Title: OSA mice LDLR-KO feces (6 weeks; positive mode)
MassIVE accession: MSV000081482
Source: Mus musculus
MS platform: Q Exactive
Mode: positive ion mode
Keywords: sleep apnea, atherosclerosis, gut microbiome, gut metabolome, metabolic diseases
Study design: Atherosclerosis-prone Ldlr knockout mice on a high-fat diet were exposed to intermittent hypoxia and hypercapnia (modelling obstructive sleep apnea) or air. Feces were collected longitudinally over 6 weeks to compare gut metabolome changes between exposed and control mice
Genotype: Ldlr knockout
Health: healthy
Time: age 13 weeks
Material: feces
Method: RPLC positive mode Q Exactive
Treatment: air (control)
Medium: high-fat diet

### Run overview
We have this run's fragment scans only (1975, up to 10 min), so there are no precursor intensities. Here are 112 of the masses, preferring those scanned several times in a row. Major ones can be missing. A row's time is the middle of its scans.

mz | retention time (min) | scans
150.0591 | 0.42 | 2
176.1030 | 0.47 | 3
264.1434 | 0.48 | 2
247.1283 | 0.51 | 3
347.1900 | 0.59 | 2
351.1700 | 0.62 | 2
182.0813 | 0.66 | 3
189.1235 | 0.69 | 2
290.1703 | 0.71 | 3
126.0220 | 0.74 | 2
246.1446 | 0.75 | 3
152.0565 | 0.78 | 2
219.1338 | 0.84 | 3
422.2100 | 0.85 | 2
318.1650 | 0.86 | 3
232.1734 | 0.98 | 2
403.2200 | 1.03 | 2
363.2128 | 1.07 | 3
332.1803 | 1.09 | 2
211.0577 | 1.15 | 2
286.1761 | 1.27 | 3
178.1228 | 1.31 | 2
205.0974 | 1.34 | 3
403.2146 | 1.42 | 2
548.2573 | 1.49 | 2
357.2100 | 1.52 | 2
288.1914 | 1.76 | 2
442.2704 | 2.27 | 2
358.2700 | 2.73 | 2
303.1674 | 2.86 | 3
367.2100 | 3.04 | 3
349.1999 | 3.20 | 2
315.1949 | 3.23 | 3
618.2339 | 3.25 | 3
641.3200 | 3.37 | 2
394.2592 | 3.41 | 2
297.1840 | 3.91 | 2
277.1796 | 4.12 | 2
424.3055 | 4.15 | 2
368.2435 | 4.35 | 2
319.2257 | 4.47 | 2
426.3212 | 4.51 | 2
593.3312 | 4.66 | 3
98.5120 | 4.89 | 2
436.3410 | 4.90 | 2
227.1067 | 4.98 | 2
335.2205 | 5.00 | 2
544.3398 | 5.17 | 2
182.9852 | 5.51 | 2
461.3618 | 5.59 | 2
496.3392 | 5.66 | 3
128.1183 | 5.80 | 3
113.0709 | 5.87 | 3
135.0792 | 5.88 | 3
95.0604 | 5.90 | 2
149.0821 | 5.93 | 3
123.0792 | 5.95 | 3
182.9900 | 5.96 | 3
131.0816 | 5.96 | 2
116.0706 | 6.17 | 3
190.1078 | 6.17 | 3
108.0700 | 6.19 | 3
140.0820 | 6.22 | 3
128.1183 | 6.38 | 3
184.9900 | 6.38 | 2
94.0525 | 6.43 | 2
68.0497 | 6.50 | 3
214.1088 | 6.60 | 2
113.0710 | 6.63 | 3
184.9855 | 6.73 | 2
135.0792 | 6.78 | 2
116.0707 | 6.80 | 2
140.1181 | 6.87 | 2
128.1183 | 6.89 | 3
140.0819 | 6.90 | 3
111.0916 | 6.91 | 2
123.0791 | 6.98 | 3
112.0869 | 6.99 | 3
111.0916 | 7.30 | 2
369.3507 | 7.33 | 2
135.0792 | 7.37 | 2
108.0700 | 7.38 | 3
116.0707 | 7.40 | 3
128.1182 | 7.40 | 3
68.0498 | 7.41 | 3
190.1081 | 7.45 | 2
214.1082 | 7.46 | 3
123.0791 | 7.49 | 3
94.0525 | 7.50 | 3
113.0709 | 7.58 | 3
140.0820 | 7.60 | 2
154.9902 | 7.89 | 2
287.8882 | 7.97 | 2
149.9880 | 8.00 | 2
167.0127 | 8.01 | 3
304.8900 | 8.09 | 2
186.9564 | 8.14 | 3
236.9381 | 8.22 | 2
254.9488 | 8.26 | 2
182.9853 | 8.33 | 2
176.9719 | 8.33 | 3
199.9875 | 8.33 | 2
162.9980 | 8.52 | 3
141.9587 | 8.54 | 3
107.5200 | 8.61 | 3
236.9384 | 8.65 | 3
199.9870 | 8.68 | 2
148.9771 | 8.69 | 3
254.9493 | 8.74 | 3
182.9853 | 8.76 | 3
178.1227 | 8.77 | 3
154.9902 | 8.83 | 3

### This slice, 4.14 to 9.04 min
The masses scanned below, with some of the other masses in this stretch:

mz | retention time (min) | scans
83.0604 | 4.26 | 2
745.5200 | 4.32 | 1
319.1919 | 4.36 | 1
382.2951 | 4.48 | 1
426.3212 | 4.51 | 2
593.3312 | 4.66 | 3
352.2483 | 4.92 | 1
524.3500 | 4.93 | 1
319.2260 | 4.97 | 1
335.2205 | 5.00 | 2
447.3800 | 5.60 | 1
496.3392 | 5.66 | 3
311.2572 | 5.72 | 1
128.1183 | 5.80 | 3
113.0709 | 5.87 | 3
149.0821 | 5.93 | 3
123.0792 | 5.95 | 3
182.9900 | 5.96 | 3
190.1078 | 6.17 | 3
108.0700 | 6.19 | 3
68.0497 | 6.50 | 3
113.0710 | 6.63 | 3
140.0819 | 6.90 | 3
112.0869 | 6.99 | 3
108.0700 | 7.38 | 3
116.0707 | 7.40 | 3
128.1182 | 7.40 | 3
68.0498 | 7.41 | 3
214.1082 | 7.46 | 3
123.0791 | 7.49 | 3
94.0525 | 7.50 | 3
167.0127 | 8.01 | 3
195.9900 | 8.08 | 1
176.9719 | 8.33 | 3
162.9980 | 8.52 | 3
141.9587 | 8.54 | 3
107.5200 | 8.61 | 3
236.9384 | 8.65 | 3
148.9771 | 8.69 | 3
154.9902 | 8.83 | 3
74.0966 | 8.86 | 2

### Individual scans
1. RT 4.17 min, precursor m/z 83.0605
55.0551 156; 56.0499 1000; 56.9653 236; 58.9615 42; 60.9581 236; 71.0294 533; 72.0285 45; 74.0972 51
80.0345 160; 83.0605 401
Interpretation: Ion formula C4H7N2+; adduct and structure open. This scan alone may not settle the call.

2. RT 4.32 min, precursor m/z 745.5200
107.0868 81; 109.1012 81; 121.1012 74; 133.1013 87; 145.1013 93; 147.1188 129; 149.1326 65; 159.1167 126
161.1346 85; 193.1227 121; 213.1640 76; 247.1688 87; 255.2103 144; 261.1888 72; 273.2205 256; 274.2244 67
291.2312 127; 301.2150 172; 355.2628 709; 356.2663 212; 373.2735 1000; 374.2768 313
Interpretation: Small ions: 159.1167 C12H15+, 149.1326 C11H17+, 145.1013 C11H13+, 133.1013 C10H13+, 121.1012 C9H13+, 109.1012 C8H13+.

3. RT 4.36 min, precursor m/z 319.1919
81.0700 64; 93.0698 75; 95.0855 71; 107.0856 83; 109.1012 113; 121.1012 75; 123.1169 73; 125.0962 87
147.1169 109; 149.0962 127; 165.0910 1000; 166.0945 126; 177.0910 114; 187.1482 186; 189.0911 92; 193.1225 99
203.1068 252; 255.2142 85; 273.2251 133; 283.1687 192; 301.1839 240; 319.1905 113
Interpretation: C19H27O4+; most likely C19H26O4 as [M+H]+. No structure assigned. Confidence 0.82.
Peak formulas, by exact mass: m/z 81.0700 C6H9+; m/z 93.0698 C7H9+; m/z 95.0855 C7H11+; m/z 107.0856 C8H11+; m/z 109.1012 C8H13+; m/z 121.1012 C9H13+; m/z 123.1169 C9H15+; m/z 125.0962 C8H13O+; m/z 147.1169 C11H15+; m/z 149.0962 C10H13O+; m/z 165.0910 C10H13O2+; m/z 177.0910 C11H13O2+; m/z 187.1482 C14H19+; m/z 189.0911 C12H13O2+; m/z 193.1225 C12H17O2+; m/z 203.1068 C13H15O2+; m/z 283.1687 C19H23O2+ loss of 2 H2O; m/z 319.1905 C19H27O4+ (precursor)
Structure candidates for C19H26O4 [M+H]+, most likely first: Cc1c(C)c2c(c(C)c1O)C=CC(C)(CCCC(C)C(=O)O)O2 (in silico) (0.12); not listed (0.88)

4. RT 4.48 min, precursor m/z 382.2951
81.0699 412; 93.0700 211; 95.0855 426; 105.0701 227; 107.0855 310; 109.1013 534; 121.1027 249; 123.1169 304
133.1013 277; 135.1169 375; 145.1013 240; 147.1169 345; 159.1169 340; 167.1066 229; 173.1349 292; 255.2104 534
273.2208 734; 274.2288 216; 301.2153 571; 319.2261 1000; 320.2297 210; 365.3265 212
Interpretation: Ranked ion formulas (unconfirmed): C22H40NO4+, score 0.63. Under C22H40NO4+: assigned ions: 319.2261 C20H31O3+, 301.2153 C20H29O2+, 273.2208 C19H29O+, 255.2104 C19H27+, 167.1066 C10H15O2+, 159.1169 C12H15+, 147.1169 C11H15+, 145.1013 C11H13+, 135.1169 C10H15+, 133.1013 C10H13+, 123.1169 C9H15+, 109.1013 C8H13+, 107.0855 C8H11+, 105.0701 C8H9+, 95.0855 C7H11+, 93.0700 C7H9+, 81.0699 C6H9+. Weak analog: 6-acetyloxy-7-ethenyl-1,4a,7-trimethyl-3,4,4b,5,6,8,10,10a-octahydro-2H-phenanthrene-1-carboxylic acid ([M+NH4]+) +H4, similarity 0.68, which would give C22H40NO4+.

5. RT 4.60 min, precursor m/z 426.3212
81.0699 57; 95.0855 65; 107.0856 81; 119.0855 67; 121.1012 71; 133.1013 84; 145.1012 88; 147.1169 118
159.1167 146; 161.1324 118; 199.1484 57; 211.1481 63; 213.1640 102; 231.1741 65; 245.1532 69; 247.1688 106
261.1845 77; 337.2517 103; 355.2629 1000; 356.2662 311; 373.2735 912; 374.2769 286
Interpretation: Putatively cholic acid (C24H40O5, [M+NH4]+): CC(CCC(=O)O)C1CCC2C3C(O)CC4CC(O)CCC4(C)C3CC(O)C12C.
Peak formulas, by exact mass: m/z 81.0699 C6H9+; m/z 95.0855 C7H11+; m/z 107.0856 C8H11+; m/z 119.0855 C9H11+; m/z 121.1012 C9H13+; m/z 133.1013 C10H13+; m/z 145.1012 C11H13+; m/z 147.1169 C11H15+; m/z 159.1167 C12H15+; m/z 161.1324 C12H17+; m/z 199.1484 C15H19+; m/z 213.1640 C16H21+; m/z 337.2517 C24H33O+; m/z 355.2629 C24H35O2+; m/z 373.2735 C24H37O3+ loss of 2 H2O + NH3

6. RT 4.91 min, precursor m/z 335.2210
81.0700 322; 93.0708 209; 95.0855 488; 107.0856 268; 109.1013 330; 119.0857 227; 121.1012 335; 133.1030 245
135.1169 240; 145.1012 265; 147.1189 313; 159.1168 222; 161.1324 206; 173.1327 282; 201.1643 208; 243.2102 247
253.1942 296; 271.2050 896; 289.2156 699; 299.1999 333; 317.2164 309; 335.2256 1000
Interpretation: [M+H]+ of C20H30O4; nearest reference C=CC1(C)CC(O)C2(CCC3C(C)(C(=O)O)CCCC3(C)C2=O)C1, or a close isomer. (Organic oxygen compounds > Organooxygen compounds).
Peak formulas, by exact mass: m/z 107.0856 C8H11+; m/z 109.1013 C8H13+; m/z 119.0857 C9H11+; m/z 121.1012 C9H13+; m/z 135.1169 C10H15+; m/z 145.1012 C11H13+; m/z 159.1168 C12H15+; m/z 161.1324 C12H17+; m/z 173.1327 C13H17+; m/z 201.1643 C15H21+; m/z 243.2102 C18H27+ loss of C2H4O4; m/z 253.1942 C19H25+; m/z 271.2050 C19H27O+ loss of CH2O2 + H2O; m/z 289.2156 C19H29O2+ loss of CH2O2; m/z 299.1999 C20H27O2+ loss of 2 H2O; m/z 335.2256 C20H31O4+ (precursor)

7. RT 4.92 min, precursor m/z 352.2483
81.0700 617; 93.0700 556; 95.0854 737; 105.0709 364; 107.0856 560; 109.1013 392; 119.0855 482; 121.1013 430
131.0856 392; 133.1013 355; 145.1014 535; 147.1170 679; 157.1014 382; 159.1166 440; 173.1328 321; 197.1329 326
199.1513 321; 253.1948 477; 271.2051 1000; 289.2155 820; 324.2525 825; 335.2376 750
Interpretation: Comes out with scan 6, and together they fit one molecule, C20H30O4, as [M+H]+ there and [M+NH4]+ here. So this ion is probably C20H34NO4+.
Peak formulas, by exact mass: m/z 81.0700 C6H9+; m/z 93.0700 C7H9+; m/z 95.0854 C7H11+; m/z 105.0709 C8H9+; m/z 107.0856 C8H11+; m/z 109.1013 C8H13+; m/z 119.0855 C9H11+; m/z 121.1013 C9H13+; m/z 131.0856 C10H11+; m/z 133.1013 C10H13+; m/z 145.1014 C11H13+; m/z 147.1170 C11H15+; m/z 157.1014 C12H13+; m/z 159.1166 C12H15+; m/z 173.1328 C13H17+; m/z 253.1948 C19H25+; m/z 271.2051 C19H27O+; m/z 289.2155 C19H29O2+ loss of CH5NO2; m/z 324.2525 C19H34NO3+ loss of CO

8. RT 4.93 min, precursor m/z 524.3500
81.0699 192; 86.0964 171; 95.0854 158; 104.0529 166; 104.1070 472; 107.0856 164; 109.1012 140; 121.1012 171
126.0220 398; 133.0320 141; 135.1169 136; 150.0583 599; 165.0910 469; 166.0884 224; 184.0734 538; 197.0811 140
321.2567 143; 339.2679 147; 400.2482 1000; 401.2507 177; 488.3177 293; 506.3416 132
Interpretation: Precursor loses H2O to 506.3416. Small ions: 135.1169 C10H15+, 121.1012 C9H13+, 109.1012 C8H13+, 107.0856 C8H11+, 104.1070 C5H14NO+, 95.0854 C7H11+, 86.0964 C5H12N+, 81.0699 C6H9+. Commonly read as 104.1070 (choline), though other structures fit.

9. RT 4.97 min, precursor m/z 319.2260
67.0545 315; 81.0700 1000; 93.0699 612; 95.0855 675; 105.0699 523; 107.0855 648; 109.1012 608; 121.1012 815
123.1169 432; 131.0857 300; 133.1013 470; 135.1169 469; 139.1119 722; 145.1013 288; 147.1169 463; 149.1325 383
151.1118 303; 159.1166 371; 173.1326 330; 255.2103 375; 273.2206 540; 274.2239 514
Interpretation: Ion formula C20H31O3+; adduct and structure open. Confidence 1.00. Likely class: Prenol lipids.
Peak formulas, by exact mass: m/z 67.0545 C5H7+; m/z 81.0700 C6H9+; m/z 93.0699 C7H9+; m/z 95.0855 C7H11+; m/z 105.0699 C8H9+; m/z 107.0855 C8H11+; m/z 109.1012 C8H13+; m/z 121.1012 C9H13+; m/z 123.1169 C9H15+; m/z 131.0857 C10H11+; m/z 133.1013 C10H13+; m/z 135.1169 C10H15+; m/z 139.1119 C9H15O+; m/z 145.1013 C11H13+; m/z 147.1169 C11H15+; m/z 149.1325 C11H17+; m/z 151.1118 C10H15O+; m/z 159.1166 C12H15+; m/z 173.1326 C13H17+; m/z 255.2103 C19H27+ loss of CH2O2 + H2O; m/z 273.2206 C19H29O+ loss of CH2O2

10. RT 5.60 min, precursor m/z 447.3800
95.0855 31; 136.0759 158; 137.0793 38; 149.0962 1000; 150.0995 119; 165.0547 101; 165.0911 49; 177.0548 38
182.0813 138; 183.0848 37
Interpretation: C29H51O3+; most likely C29H50O3 as [M+H]+. No structure assigned. Confidence 0.73.
Peak formulas, by exact mass: m/z 149.0962 C10H13O+; m/z 165.0547 C9H9O3+; m/z 165.0911 C10H13O2+
Structure candidates for C29H50O3 [M+H]+, most likely first: Tocopherylquinone, CC1=C(C)C(=O)C(CCC(C)(O)CCCC(C)CCCC(C)CCCC(C)C)=C(C)C1=O (0.26); 13-hydroxy-alpha-tocopherol, Cc1c(C)c2c(c(C)c1O)CCC(C)(CCCC(C)CCCC(C)CCCC(C)CO)O2 (0.15); Cc1c(C)c2c(c(C)c1O)CCC(C)(CCCC(C)CCCC(C)CCCC(C)(C)O)O2 (0.08); Cc1c(C)c2c(c(C)c1O)CCC(C)(CCCC(C)CCCC(C)CCC(O)C(C)C)O2 (0.04); not listed (0.47)

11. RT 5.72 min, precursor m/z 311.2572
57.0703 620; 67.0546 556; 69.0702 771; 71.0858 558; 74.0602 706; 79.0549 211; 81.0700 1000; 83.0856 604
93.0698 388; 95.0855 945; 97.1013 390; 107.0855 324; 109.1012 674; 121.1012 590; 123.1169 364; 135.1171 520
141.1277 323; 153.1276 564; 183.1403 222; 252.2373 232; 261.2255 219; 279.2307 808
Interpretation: Probably FA 18:2;O methyl ester, C19H34O3, as [M+H]+. Confidence 0.75.
Peak formulas, by exact mass: m/z 57.0703 C4H9+; m/z 67.0546 C5H7+; m/z 69.0702 C5H9+; m/z 71.0858 C5H11+; m/z 79.0549 C6H7+; m/z 81.0700 C6H9+; m/z 83.0856 C6H11+; m/z 93.0698 C7H9+; m/z 95.0855 C7H11+; m/z 97.1013 C7H13+; m/z 107.0855 C8H11+; m/z 109.1012 C8H13+; m/z 121.1012 C9H13+; m/z 123.1169 C9H15+; m/z 135.1171 C10H15+; m/z 141.1277 C9H17O+; m/z 153.1276 C10H17O+; m/z 279.2307 C18H31O2+ loss of CH4O

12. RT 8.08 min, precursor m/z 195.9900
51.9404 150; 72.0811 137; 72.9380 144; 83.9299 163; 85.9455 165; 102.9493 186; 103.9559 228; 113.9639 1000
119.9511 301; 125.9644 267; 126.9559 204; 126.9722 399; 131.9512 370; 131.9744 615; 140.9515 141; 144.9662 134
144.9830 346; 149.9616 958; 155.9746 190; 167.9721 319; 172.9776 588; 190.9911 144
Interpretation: Reads as inorganic or metal-containing ion. Confidence 0.80.

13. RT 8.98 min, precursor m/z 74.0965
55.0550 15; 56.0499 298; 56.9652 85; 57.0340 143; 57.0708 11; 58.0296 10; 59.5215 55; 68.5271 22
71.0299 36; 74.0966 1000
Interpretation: Tentative composition C4H12N+.

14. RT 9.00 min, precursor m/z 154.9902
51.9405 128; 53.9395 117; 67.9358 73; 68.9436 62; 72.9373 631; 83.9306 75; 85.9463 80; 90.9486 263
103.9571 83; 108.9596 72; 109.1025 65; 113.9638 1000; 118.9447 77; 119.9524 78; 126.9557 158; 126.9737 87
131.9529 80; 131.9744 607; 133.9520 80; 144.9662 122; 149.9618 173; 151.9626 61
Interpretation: Reads as inorganic or metal-containing ion. Confidence 0.80.

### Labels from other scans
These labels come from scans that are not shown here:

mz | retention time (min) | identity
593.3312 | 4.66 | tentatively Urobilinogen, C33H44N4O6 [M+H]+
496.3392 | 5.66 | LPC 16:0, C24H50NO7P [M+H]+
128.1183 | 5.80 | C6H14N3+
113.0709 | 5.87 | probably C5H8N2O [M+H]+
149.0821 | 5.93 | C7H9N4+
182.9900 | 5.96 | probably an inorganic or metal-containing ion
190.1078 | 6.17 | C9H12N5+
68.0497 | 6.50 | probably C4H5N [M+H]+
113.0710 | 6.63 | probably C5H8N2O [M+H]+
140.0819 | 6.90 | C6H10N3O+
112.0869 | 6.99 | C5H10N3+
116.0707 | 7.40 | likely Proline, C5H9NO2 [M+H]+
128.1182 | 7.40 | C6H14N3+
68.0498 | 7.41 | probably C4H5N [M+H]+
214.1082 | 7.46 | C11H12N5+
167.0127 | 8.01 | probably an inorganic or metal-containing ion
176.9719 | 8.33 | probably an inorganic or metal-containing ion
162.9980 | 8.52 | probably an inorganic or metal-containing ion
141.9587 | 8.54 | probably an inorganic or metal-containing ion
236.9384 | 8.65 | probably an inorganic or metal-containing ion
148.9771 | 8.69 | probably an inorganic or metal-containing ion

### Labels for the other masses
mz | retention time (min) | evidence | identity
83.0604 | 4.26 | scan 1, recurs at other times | probably C4H7N2+ (perhaps background, or a peak's tail)
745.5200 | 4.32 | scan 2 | unassigned
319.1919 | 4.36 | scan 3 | probably C19H26O4 [M+H]+
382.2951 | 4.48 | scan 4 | unassigned
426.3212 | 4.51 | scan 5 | putatively cholic acid, C24H40O5 [M+NH4]+
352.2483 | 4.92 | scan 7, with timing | probably [M+NH4]+ of the molecule that gives 335.2205 (C20H30O4)
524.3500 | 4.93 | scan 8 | unassigned
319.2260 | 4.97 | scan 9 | C20H31O3+
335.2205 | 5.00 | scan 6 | tentatively C=CC1(C)CC(O)C2(CCC3C(C)(C(=O)O)CCCC3(C)C2=O)C1 or an isomer, C20H30O4 [M+H]+
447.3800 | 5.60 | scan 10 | probably C29H50O3 [M+H]+
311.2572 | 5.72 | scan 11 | likely FA 18:2;O methyl ester, C19H34O3 [M+H]+
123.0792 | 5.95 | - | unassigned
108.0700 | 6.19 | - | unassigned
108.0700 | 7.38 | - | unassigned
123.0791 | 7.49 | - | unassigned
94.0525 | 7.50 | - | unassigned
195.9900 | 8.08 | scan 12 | probably an inorganic or metal-containing ion
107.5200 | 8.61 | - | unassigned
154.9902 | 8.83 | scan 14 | probably an inorganic or metal-containing ion
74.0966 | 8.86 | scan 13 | tentatively C4H12N+

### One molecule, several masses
- At 5.00 min, 2 masses probably come from one molecule, tentatively C=CC1(C)CC(O)C2(CCC3C(C)(C(=O)O)CCCC3(C)C2=O)C1 or an isomer (C20H30O4): 335.2205 [M+H]+ and 352.2483 [M+NH4]+.